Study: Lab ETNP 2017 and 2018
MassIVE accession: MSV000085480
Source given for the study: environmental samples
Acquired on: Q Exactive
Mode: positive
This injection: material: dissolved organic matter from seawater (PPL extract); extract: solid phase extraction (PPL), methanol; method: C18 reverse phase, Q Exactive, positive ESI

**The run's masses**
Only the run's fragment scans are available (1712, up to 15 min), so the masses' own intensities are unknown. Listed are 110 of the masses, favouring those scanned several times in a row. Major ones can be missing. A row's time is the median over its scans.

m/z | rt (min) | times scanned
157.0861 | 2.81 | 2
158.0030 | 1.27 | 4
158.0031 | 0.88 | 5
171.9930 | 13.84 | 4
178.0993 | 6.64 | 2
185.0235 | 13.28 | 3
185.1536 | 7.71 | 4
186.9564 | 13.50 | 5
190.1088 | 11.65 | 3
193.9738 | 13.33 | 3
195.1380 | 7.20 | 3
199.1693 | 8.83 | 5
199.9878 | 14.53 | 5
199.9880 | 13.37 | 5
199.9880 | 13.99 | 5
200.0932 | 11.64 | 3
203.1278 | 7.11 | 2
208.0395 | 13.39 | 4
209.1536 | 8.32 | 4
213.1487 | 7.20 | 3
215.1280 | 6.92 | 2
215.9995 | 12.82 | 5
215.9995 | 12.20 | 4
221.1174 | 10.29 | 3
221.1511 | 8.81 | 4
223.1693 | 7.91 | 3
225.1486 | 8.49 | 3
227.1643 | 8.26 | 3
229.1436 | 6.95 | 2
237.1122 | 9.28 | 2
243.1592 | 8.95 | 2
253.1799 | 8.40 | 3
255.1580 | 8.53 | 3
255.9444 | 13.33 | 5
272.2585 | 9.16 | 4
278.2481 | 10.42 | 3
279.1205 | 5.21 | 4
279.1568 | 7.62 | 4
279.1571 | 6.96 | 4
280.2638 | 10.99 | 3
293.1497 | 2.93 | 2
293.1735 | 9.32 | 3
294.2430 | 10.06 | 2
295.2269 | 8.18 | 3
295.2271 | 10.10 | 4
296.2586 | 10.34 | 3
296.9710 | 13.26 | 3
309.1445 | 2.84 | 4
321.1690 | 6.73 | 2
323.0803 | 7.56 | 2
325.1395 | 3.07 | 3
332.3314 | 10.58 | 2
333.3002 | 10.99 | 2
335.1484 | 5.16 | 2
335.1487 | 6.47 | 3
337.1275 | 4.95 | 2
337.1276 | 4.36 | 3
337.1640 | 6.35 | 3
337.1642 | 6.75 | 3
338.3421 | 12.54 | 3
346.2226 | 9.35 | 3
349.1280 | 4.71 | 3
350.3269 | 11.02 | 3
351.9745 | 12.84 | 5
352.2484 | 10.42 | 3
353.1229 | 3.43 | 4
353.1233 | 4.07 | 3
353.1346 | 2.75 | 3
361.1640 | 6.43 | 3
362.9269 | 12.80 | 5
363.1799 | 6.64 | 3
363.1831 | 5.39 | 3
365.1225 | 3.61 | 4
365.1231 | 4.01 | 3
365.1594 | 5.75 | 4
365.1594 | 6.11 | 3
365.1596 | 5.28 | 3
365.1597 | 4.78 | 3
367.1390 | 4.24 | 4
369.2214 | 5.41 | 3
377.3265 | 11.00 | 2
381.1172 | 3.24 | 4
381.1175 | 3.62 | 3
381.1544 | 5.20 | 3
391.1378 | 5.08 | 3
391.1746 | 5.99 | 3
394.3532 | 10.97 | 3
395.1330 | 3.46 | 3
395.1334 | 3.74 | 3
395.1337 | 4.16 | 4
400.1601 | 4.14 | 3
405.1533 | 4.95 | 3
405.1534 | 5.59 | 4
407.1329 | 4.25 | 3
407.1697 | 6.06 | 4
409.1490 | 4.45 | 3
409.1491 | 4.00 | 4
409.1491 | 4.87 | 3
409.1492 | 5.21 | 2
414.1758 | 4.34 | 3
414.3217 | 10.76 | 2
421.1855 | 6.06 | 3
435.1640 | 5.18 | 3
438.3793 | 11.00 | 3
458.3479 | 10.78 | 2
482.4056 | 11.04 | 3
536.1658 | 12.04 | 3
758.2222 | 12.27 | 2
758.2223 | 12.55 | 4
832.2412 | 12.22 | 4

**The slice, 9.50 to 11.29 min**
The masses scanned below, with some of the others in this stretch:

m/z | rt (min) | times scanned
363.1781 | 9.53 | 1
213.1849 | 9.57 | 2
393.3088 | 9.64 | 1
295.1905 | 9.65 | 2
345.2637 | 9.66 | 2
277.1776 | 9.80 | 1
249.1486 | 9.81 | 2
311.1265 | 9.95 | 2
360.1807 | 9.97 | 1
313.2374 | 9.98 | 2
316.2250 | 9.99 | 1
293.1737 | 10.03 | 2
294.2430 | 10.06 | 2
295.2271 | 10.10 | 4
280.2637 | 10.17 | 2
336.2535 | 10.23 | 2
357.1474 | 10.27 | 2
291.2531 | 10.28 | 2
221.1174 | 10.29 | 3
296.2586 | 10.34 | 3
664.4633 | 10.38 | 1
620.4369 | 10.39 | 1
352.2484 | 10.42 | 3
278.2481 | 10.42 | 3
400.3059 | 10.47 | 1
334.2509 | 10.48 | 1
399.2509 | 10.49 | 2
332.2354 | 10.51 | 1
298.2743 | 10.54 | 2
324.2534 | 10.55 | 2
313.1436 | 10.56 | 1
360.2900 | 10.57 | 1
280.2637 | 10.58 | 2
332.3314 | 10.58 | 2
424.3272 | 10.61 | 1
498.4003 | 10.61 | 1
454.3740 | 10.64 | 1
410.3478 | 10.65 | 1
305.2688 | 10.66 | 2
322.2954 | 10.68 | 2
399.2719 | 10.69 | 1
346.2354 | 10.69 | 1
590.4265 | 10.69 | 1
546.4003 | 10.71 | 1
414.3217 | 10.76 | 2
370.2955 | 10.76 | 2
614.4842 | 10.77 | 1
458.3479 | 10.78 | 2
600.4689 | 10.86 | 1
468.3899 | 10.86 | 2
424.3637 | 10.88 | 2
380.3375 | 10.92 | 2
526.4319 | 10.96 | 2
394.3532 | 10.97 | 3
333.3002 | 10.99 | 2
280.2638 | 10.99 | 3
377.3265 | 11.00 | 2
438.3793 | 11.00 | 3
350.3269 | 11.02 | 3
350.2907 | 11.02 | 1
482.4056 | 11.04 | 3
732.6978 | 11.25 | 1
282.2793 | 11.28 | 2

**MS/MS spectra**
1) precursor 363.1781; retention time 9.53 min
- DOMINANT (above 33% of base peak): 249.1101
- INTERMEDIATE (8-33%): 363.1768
Composition C18H28NaO6+; not identified further.
Assigned peaks: 249.1101 C12H18NaO4+; 363.1768 C18H28NaO6+ precursor

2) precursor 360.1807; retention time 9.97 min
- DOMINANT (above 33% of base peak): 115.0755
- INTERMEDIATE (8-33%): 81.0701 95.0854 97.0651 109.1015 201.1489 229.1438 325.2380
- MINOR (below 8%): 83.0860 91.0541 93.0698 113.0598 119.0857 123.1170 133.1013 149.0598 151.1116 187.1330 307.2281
Composition C20H26NO5+; not identified further.
Assigned peaks: 81.0701 C6H9+; 83.0860 C6H11+; 91.0541 C7H7+; 93.0698 C7H9+; 95.0854 C7H11+; 97.0651 C6H9O+; 109.1015 C8H13+; 113.0598 C6H9O2+; 115.0755 C6H11O2+; 119.0857 C9H11+; 123.1170 C9H15+; 133.1013 C10H13+; 149.0598 C9H9O2+; 151.1116 C10H15O+; 187.1330 C10H19O3+; 201.1489 C11H21O3+; 229.1438 C12H21O4+

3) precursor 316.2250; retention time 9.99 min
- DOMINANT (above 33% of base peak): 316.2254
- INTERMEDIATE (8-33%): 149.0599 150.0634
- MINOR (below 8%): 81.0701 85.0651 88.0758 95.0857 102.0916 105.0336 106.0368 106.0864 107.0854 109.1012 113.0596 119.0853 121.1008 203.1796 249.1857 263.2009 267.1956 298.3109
Composition C18H31NNaO2+; not identified further. Another ion of the same compound would help confirm this.
Assigned peaks: 81.0701 C6H9+; 85.0651 C5H9O+; 88.0758 C4H10NO+; 95.0857 C7H11+; 102.0916 C5H12NO+; 105.0336 C7H5O+; 106.0864 C4H12NO2+; 107.0854 C8H11+; 109.1012 C8H13+; 113.0596 C6H9O2+; 119.0853 C9H11+; 121.1008 C9H13+; 149.0599 C9H9O2+; 203.1796 C15H23+; 249.1857 C16H25O2+; 263.2009 C17H27O2+; 316.2254 C18H31NNaO2+ precursor

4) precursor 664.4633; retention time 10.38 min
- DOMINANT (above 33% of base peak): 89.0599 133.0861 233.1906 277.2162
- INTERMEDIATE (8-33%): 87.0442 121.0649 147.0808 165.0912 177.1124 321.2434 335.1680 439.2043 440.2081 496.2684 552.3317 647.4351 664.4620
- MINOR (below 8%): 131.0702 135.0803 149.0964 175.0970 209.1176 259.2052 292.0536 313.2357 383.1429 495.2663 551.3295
C34H66NO11+; most likely C34H62O11 as [M+NH4]+. No structure assigned.
Assigned peaks: 87.0442 C4H7O2+; 89.0599 C4H9O2+; 121.0649 C8H9O+; 131.0702 C6H11O3+; 133.0861 C6H13O3+; 135.0803 C9H11O+; 147.0808 C10H11O+; 149.0964 C10H13O+; 165.0912 C10H13O2+; 175.0970 C8H15O4+; 177.1124 C8H17O4+; 209.1176 C12H17O3+; 233.1906 C16H25O+; 259.2052 C18H27O+; 277.2162 C18H29O2+; 321.2434 C20H33O3+; 664.4620 C34H66NO11+ precursor
Possible structures for C34H62O11 [M+NH4]+ (probability): Oxtoxynol-10, CC(C)(C)CC(C)(C)c1ccc(OCCOCCOCCOCCOCCOCCOCCOCCOCCOCCO)cc1: 0.48; CCCCCCCCc1ccc(OCCOCCOCCOCCOCCOCCOCCOCCOCCOCCO)cc1: 0.10; not listed: 0.42

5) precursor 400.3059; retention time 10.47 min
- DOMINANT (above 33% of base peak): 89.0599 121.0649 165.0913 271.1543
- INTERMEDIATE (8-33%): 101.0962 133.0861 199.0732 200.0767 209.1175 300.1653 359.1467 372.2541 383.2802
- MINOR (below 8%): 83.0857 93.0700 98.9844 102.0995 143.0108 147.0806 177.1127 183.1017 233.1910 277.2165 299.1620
[M+NH4]+ of C22H38O5; a weak lead is Triton X-45(n=4), CC(C)(C)CC(C)(C)c1ccc(OCCOCCOCCOCCO)cc1 or something close to it.
Assigned peaks: 83.0857 C6H11+; 93.0700 C7H9+; 101.0962 C6H13O+; 121.0649 C8H9O+; 147.0806 C10H11O+; 165.0913 C10H13O2+; 183.1017 C10H15O3+; 209.1175 C12H17O3+; 271.1543 C14H23O5+; 383.2802 C22H39O5+
Possible structures for C22H38O5 [M+NH4]+ (probability): Triton X-45(n=4), CC(C)(C)CC(C)(C)c1ccc(OCCOCCOCCOCCO)cc1: 0.35; not listed: 0.65

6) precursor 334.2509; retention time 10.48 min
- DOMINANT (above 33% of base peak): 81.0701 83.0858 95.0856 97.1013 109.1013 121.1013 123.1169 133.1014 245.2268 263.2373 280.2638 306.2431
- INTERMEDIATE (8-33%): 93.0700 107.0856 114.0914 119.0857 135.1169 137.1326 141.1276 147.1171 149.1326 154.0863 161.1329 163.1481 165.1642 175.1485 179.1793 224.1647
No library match. Formula: undetermined. Small ions: 165.1642 C12H21+, 163.1481 C12H19+, 161.1329 C12H17+, 154.0863 C8H12NO2+, 149.1326 C11H17+, 147.1171 C11H15+, 141.1276 C9H17O+, 137.1326 C10H17+, 135.1169 C10H15+, 133.1014 C10H13+, 123.1169 C9H15+, 121.1013 C9H13+, 119.0857 C9H11+, 114.0914 C6H12NO+, 109.1013 C8H13+, 107.0856 C8H11+, 97.1013 C7H13+, 95.0856 C7H11+, 93.0700 C7H9+, 83.0858 C6H11+, 81.0701 C6H9+.

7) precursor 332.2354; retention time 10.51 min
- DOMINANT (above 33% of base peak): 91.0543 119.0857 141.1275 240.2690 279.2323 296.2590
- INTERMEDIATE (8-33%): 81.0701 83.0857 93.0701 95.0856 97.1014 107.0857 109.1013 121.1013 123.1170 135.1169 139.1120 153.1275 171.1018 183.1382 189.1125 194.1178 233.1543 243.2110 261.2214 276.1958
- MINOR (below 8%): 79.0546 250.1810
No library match. Formula: undetermined. Losses from the precursor: HCl to 296.2590. Small ions: 153.1275 C10H17O+, 141.1275 C9H17O+, 139.1120 C9H15O+, 135.1169 C10H15+, 123.1170 C9H15+, 121.1013 C9H13+, 119.0857 C9H11+, 109.1013 C8H13+, 107.0857 C8H11+, 97.1014 C7H13+, 95.0856 C7H11+, 93.0701 C7H9+, 91.0543 C7H7+, 83.0857 C6H11+, 81.0701 C6H9+, 79.0546 C6H7+.

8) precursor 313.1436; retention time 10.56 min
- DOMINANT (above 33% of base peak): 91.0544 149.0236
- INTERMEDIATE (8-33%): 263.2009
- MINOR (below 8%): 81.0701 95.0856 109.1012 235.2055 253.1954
[M+H]+ of C19H20O4; a weak lead is Benzyl butyl phthalate, CCCCOC(=O)c1ccccc1C(=O)OCc1ccccc1 or something close to it.
Assigned peaks: 81.0701 C6H9+; 91.0544 C7H7+; 95.0856 C7H11+; 109.1012 C8H13+; 149.0236 C8H5O3+
Possible structures for C19H20O4 [M+H]+ (probability): Benzyl butyl phthalate, CCCCOC(=O)c1ccccc1C(=O)OCc1ccccc1: 0.13; not listed: 0.87

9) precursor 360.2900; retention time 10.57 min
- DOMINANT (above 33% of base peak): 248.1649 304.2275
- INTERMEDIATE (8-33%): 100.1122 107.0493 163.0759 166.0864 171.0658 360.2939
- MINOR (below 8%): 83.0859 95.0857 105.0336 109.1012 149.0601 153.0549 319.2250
[M+H]+ of C23H37NO2, probably CC(C)(C)c1cc(CCC(=O)NC2CCCCC2)cc(C(C)(C)C)c1O. Class: Benzene and substituted derivatives.
Assigned peaks: 83.0859 C6H11+ (*C1CCCCC1); 95.0857 C7H11+; 100.1122 C6H14N+ (*NC1CCCCC1); 105.0336 C7H5O+; 107.0493 C7H7O+ hydroxybenzyl; 109.1012 C8H13+; 149.0601 C9H9O2+; 163.0759 C10H11O2+; 166.0864 C9H12NO2+; 248.1649 C15H22NO2+; 304.2275 C19H30NO2+ (*c1cc(CCC(=O)NC2CCCCC2)cc(C(C)(C)C)c1O); 360.2939 C23H38NO2+ precursor
Possible structures for C23H37NO2 [M+H]+ (probability): CC(C)(C)c1cc(CCC(=O)NC2CCCCC2)cc(C(C)(C)C)c1O: 0.73; not listed: 0.27

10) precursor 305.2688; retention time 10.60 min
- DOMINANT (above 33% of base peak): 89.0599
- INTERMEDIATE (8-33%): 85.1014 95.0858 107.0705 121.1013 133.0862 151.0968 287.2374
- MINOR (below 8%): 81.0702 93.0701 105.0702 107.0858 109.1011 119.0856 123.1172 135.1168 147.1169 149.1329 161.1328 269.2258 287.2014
[M+H]+ of C17H36O4; a weak lead is 2-[2-(2-undecoxyethoxy)ethoxy]ethanol, CCCCCCCCCCCOCCOCCOCCO or something close to it. Class: Organooxygen compounds.
Assigned peaks: 81.0702 C6H9+; 85.1014 C6H13+; 93.0701 C7H9+; 95.0858 C7H11+; 105.0702 C8H9+; 107.0705 C4H11O3+; 107.0858 C8H11+; 109.1011 C8H13+; 119.0856 C9H11+; 121.1013 C9H13+; 123.1172 C9H15+; 135.1168 C10H15+; 147.1169 C11H15+; 149.1329 C11H17+; 151.0968 C6H15O4+; 161.1328 C12H17+

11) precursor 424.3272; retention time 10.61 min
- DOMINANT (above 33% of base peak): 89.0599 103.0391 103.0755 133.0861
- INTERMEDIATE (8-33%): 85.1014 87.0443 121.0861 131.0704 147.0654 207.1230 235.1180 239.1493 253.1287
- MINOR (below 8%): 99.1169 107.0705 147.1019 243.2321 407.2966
C21H46NO7+; most likely C21H42O7 as [M+NH4]+. No structure assigned.
Assigned peaks: 85.1014 C6H13+; 87.0443 C4H7O2+; 89.0599 C4H9O2+; 99.1169 C7H15+; 103.0391 C4H7O3+; 103.0755 C5H11O2+; 107.0705 C4H11O3+; 121.0861 C5H13O3+; 131.0704 C6H11O3+; 133.0861 C6H13O3+; 147.0654 C6H11O4+; 147.1019 C7H15O3+; 207.1230 C9H19O5+; 239.1493 C10H23O6+; 243.2321 C15H31O2+; 253.1287 C10H21O7+
Possible structures for C21H42O7 [M+NH4]+ (probability): CCCCCCCCCCCOCCOCCOCCOCCOCC(=O)O: 0.50; not listed: 0.50

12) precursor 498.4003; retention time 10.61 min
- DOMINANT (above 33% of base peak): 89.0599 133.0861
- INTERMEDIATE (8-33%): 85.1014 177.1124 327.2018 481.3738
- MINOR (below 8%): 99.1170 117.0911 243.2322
[M+NH4]+ of C25H52O8; a weak lead is CCCCCCCCCCCOCCOCCOCCOCCOCCOCCOCCO or something close to it. Class: Organooxygen compounds.
Assigned peaks: 85.1014 C6H13+; 89.0599 C4H9O2+; 99.1170 C7H15+; 117.0911 C6H13O2+; 133.0861 C6H13O3+; 177.1124 C8H17O4+; 243.2322 C15H31O2+; 327.2018 C14H31O8+; 481.3738 C25H53O8+

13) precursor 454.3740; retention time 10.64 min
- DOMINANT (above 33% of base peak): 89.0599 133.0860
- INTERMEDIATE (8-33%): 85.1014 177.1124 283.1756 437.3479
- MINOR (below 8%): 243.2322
[M+NH4]+ of C23H48O7; a weak lead is CCCCCCCCCCCOCCOCCOCCOCCOCCOCCO or something close to it. Class: Organooxygen compounds.
Assigned peaks: 85.1014 C6H13+; 89.0599 C4H9O2+; 133.0860 C6H13O3+; 177.1124 C8H17O4+; 243.2322 C15H31O2+; 283.1756 C12H27O7+; 437.3479 C23H49O7+

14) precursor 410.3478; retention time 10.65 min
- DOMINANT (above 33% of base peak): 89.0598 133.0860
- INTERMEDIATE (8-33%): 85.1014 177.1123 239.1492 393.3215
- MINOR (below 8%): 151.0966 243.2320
[M+NH4]+ of C21H44O6; a weak lead is 2-[2-[2-[2-(2-undecoxyethoxy)ethoxy]ethoxy]ethoxy]ethanol, CCCCCCCCCCCOCCOCCOCCOCCOCCO or something close to it. Class: Organooxygen compounds.
Assigned peaks: 85.1014 C6H13+; 151.0966 C6H15O4+; 239.1492 C10H23O6+; 393.3215 C21H45O6+

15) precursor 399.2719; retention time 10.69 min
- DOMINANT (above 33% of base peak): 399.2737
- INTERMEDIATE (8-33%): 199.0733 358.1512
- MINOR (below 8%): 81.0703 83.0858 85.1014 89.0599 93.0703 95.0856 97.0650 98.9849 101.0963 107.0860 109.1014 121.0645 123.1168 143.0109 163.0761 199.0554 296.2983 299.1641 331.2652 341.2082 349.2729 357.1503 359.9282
Tentative composition C20H40NaO6+. Another ion of the same compound would help confirm this.

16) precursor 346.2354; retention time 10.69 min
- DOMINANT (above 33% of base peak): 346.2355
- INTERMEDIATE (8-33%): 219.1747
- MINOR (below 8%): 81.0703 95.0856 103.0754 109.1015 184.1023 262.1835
Tentative composition C19H33NNaO3+.
Assigned peaks: 81.0703 C6H9+; 95.0856 C7H11+; 103.0754 C5H11O2+; 109.1015 C8H13+; 219.1747 C15H23O+; 346.2355 C19H33NNaO3+ precursor
Possible structures for C19H33NO3 [M+Na]+ (probability): 4-[[bis(2-hydroxyethyl)amino]methyl]-2,6-ditert-butylphenol, CC(C)(C)c1cc(CN(CCO)CCO)cc(C(C)(C)C)c1O: 0.20; CCC(C)CCCCCCCCC(=O)C1=C(O)C(C)N(C)C1=O: 0.04; not listed: 0.76

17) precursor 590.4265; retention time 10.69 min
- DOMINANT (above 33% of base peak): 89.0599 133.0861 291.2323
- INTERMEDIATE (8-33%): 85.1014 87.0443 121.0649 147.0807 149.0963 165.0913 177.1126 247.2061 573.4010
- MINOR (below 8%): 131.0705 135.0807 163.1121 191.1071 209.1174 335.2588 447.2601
[M+NH4]+ of C31H56O9; a weak lead is CCCCCCCCCc1ccc(OCCOCCOCCOCCOCCOCCOCCOCCO)cc1 or something close to it. Class: Phenol ethers.
Assigned peaks: 85.1014 C6H13+; 87.0443 C4H7O2+; 121.0649 C8H9O+; 131.0705 C6H11O3+; 135.0807 C9H11O+; 147.0807 C10H11O+; 149.0963 C10H13O+; 163.1121 C11H15O+; 165.0913 C10H13O2+; 191.1071 C12H15O2+; 209.1174 C12H17O3+; 247.2061 C17H27O+; 291.2323 C19H31O2+; 447.2601 C22H39O9+; 573.4010 C31H57O9+
Possible structures for C31H56O9 [M+NH4]+ (probability): CCCCCCCCCc1ccc(OCCOCCOCCOCCOCCOCCOCCOCCO)cc1: 0.30; CCCCCCC(C)(C)c1ccc(OCCOCCOCCOCCOCCOCCOCCOCCO)cc1: 0.20; not listed: 0.50

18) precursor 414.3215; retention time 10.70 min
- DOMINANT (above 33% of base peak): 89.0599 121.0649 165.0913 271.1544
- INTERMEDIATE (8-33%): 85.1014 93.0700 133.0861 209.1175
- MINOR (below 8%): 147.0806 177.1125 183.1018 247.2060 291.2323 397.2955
C23H44NO5+; most likely C23H40O5 as [M+NH4]+. No structure assigned.
Assigned peaks: 85.1014 C6H13+; 93.0700 C7H9+; 121.0649 C8H9O+; 147.0806 C10H11O+; 165.0913 C10H13O2+; 183.1018 C10H15O3+; 209.1175 C12H17O3+; 271.1544 C14H23O5+; 397.2955 C23H41O5+

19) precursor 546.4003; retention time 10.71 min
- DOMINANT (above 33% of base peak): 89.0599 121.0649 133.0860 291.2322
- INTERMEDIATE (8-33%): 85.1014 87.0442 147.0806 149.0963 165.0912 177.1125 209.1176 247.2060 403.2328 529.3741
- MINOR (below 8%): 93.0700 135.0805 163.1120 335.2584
[M+NH4]+ of C29H52O8; a weak lead is CCCCCCCCCc1ccc(OCCOCCOCCOCCOCCOCCOCCO)cc1 or something close to it. Class: Benzene and substituted derivatives.
Assigned peaks: 85.1014 C6H13+; 87.0442 C4H7O2+; 93.0700 C7H9+; 121.0649 C8H9O+; 135.0805 C9H11O+; 147.0806 C10H11O+; 149.0963 C10H13O+; 163.1120 C11H15O+; 165.0912 C10H13O2+; 209.1176 C12H17O3+; 247.2060 C17H27O+; 291.2322 C19H31O2+; 403.2328 C20H35O8+; 529.3741 C29H53O8+
Possible structures for C29H52O8 [M+NH4]+ (probability): CCCCCCCCCc1ccc(OCCOCCOCCOCCOCCOCCOCCO)cc1: 0.22; CCCCCCC(C)(C)c1ccc(OCCOCCOCCOCCOCCOCCOCCO)cc1: 0.18; not listed: 0.60

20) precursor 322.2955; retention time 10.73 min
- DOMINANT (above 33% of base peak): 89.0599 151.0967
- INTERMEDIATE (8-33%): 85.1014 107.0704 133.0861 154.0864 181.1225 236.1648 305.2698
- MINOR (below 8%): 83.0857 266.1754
Comes out with scan 10, and together they fit one molecule, C17H36O4, as [M+H]+ there and [M+NH4]+ here. [M+NH4]+ of C17H36O4; a weak lead is 2-[2-(2-undecoxyethoxy)ethoxy]ethanol, CCCCCCCCCCCOCCOCCOCCO or something close to it. Class: Organooxygen compounds.
Assigned peaks: 83.0857 C6H11+; 85.1014 C6H13+; 107.0704 C4H11O3+; 151.0967 C6H15O4+; 305.2698 C17H37O4+
Possible structures for C17H36O4 [M+NH4]+ (probability): 2-[2-(2-undecoxyethoxy)ethoxy]ethanol, CCCCCCCCCCCOCCOCCOCCO: 0.31; 2-[2-[2-(9-methyldecoxy)ethoxy]ethoxy]ethanol, CC(C)CCCCCCCCOCCOCCOCCO: 0.07; 2-[2-[2-(8-methyldecoxy)ethoxy]ethoxy]ethanol, CCC(C)CCCCCCCOCCOCCOCCO: 0.05; not listed: 0.57

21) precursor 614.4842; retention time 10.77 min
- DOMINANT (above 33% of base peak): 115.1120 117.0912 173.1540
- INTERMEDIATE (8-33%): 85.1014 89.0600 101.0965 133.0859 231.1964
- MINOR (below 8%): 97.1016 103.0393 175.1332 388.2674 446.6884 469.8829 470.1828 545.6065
C31H68NO10+; most likely C31H64O10 as [M+NH4]+. No structure assigned. Class: Organooxygen compounds.
Assigned peaks: 85.1014 C6H13+; 89.0600 C4H9O2+; 97.1016 C7H13+; 101.0965 C6H13O+; 103.0393 C4H7O3+; 115.1120 C7H15O+; 117.0912 C6H13O2+; 133.0859 C6H13O3+; 173.1540 C10H21O2+; 175.1332 C9H19O3+; 231.1964 C13H27O3+
Possible structures for C31H64O10 [M+NH4]+ (probability): CCCCOCC(C)OCC(C)OCC(C)OCC(C)OCC(C)OCC(C)OCC(C)OCC(C)OCC(C)O: 0.43; CCCCOC(C)COC(C)COC(C)COC(C)COC(C)COC(C)COC(C)COC(C)COC(C)CO: 0.14; not listed: 0.43

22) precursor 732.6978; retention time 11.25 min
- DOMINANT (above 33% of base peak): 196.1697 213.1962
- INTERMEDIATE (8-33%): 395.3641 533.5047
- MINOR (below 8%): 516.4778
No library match. Formula candidates: C46H90N3O3+, score 0.46.

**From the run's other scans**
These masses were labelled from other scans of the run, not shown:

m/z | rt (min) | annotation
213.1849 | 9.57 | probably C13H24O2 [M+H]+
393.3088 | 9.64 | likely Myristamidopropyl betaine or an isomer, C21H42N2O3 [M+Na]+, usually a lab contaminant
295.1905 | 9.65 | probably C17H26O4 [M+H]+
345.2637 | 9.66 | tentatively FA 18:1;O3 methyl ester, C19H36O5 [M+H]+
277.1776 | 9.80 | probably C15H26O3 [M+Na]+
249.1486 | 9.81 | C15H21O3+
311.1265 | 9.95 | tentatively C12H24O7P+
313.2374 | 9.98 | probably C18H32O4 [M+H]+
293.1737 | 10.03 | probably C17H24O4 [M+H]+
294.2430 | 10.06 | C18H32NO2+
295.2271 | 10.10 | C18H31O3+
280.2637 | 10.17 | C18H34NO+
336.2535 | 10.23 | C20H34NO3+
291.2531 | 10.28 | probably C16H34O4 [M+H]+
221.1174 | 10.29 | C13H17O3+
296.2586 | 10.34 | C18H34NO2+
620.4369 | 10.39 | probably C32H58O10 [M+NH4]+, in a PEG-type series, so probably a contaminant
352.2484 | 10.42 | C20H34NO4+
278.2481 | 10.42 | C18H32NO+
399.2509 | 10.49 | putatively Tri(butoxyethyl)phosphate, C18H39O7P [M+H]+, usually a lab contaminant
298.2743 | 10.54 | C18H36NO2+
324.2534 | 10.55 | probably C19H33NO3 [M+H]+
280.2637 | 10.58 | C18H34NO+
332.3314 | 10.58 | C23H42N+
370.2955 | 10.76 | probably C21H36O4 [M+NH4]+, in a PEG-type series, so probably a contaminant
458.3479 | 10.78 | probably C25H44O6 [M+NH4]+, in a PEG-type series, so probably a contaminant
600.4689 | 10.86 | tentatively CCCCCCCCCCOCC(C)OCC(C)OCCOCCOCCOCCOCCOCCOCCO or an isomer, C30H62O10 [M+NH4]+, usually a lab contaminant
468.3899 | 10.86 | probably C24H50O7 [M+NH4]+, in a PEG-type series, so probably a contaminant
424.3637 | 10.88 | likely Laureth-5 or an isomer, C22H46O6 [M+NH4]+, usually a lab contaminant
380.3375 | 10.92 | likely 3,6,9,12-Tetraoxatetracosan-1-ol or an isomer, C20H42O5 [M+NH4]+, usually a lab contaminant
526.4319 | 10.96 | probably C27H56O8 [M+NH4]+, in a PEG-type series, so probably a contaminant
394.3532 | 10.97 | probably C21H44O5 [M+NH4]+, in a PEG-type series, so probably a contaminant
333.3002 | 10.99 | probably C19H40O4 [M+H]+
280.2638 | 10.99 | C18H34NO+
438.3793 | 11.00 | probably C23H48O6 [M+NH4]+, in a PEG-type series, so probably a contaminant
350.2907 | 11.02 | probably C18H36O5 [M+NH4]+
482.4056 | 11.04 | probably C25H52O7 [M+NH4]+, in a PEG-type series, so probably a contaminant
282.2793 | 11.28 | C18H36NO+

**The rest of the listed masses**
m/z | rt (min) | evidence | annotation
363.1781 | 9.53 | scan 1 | C18H28NaO6+
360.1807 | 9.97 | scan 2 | C20H26NO5+
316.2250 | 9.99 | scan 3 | probably C18H31NNaO2+
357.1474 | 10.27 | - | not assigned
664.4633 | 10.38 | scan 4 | probably C34H62O11 [M+NH4]+, in a PEG-type series, so probably a contaminant
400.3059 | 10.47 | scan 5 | tentatively Triton X-45(n=4) or an isomer, C22H38O5 [M+NH4]+, usually a lab contaminant
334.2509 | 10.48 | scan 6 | not assigned
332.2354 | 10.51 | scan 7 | not assigned
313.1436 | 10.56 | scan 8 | tentatively Benzyl butyl phthalate or an isomer, C19H20O4 [M+H]+, usually a lab contaminant
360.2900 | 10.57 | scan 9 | likely CC(C)(C)c1cc(CCC(=O)NC2CCCCC2)cc(C(C)(C)C)c1O, C23H37NO2 [M+H]+, usually a lab contaminant
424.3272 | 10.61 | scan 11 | probably C21H42O7 [M+NH4]+
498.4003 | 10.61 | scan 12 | tentatively CCCCCCCCCCCOCCOCCOCCOCCOCCOCCOCCO or an isomer, C25H52O8 [M+NH4]+, usually a lab contaminant
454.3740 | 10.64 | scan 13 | tentatively CCCCCCCCCCCOCCOCCOCCOCCOCCOCCO or an isomer, C23H48O7 [M+NH4]+, usually a lab contaminant
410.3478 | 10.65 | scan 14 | tentatively 2-[2-[2-[2-(2-undecoxyethoxy)ethoxy]ethoxy]ethoxy]ethanol or an isomer, C21H44O6 [M+NH4]+, usually a lab contaminant
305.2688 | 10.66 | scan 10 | tentatively 2-[2-(2-undecoxyethoxy)ethoxy]ethanol or an isomer, C17H36O4 [M+H]+, usually a lab contaminant
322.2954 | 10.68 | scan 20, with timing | probably [M+NH4]+ of the molecule that gives 305.2688 (tentatively 2-[2-(2-undecoxyethoxy)ethoxy]ethanol or an isomer), usually a lab contaminant
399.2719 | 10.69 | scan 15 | tentatively C20H40NaO6+
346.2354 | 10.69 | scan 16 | tentatively C19H33NNaO3+
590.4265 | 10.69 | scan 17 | tentatively CCCCCCCCCc1ccc(OCCOCCOCCOCCOCCOCCOCCOCCO)cc1 or an isomer, C31H56O9 [M+NH4]+, usually a lab contaminant
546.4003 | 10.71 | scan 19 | tentatively CCCCCCCCCc1ccc(OCCOCCOCCOCCOCCOCCOCCO)cc1 or an isomer, C29H52O8 [M+NH4]+, usually a lab contaminant
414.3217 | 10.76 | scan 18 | probably C23H40O5 [M+NH4]+, in a PEG-type series, so probably a contaminant
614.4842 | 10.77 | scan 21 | probably C31H64O10 [M+NH4]+, in a PEG-type series, so probably a contaminant
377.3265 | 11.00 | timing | probably [M+H]+ of the molecule that gives 394.3532 (C21H44O5), in a PEG-type series, so probably a contaminant
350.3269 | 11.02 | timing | probably [M+NH4]+ of the molecule that gives 333.3002 (C19H40O4)
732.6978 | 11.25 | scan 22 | not assigned

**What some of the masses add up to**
- At 10.66 min, 2 masses probably come from one molecule, tentatively 2-[2-(2-undecoxyethoxy)ethoxy]ethanol or an isomer (C17H36O4), usually a lab contaminant: 305.2688 [M+H]+ and 322.2954 [M+NH4]+.
- At 10.97 min, 2 masses probably come from one molecule, C21H44O5, in a PEG-type series, so probably a contaminant: 394.3532 [M+NH4]+ and 377.3265 [M+H]+.
- At 10.99 min, 2 masses probably come from one molecule, C19H40O4: 333.3002 [M+H]+ and 350.3269 [M+NH4]+.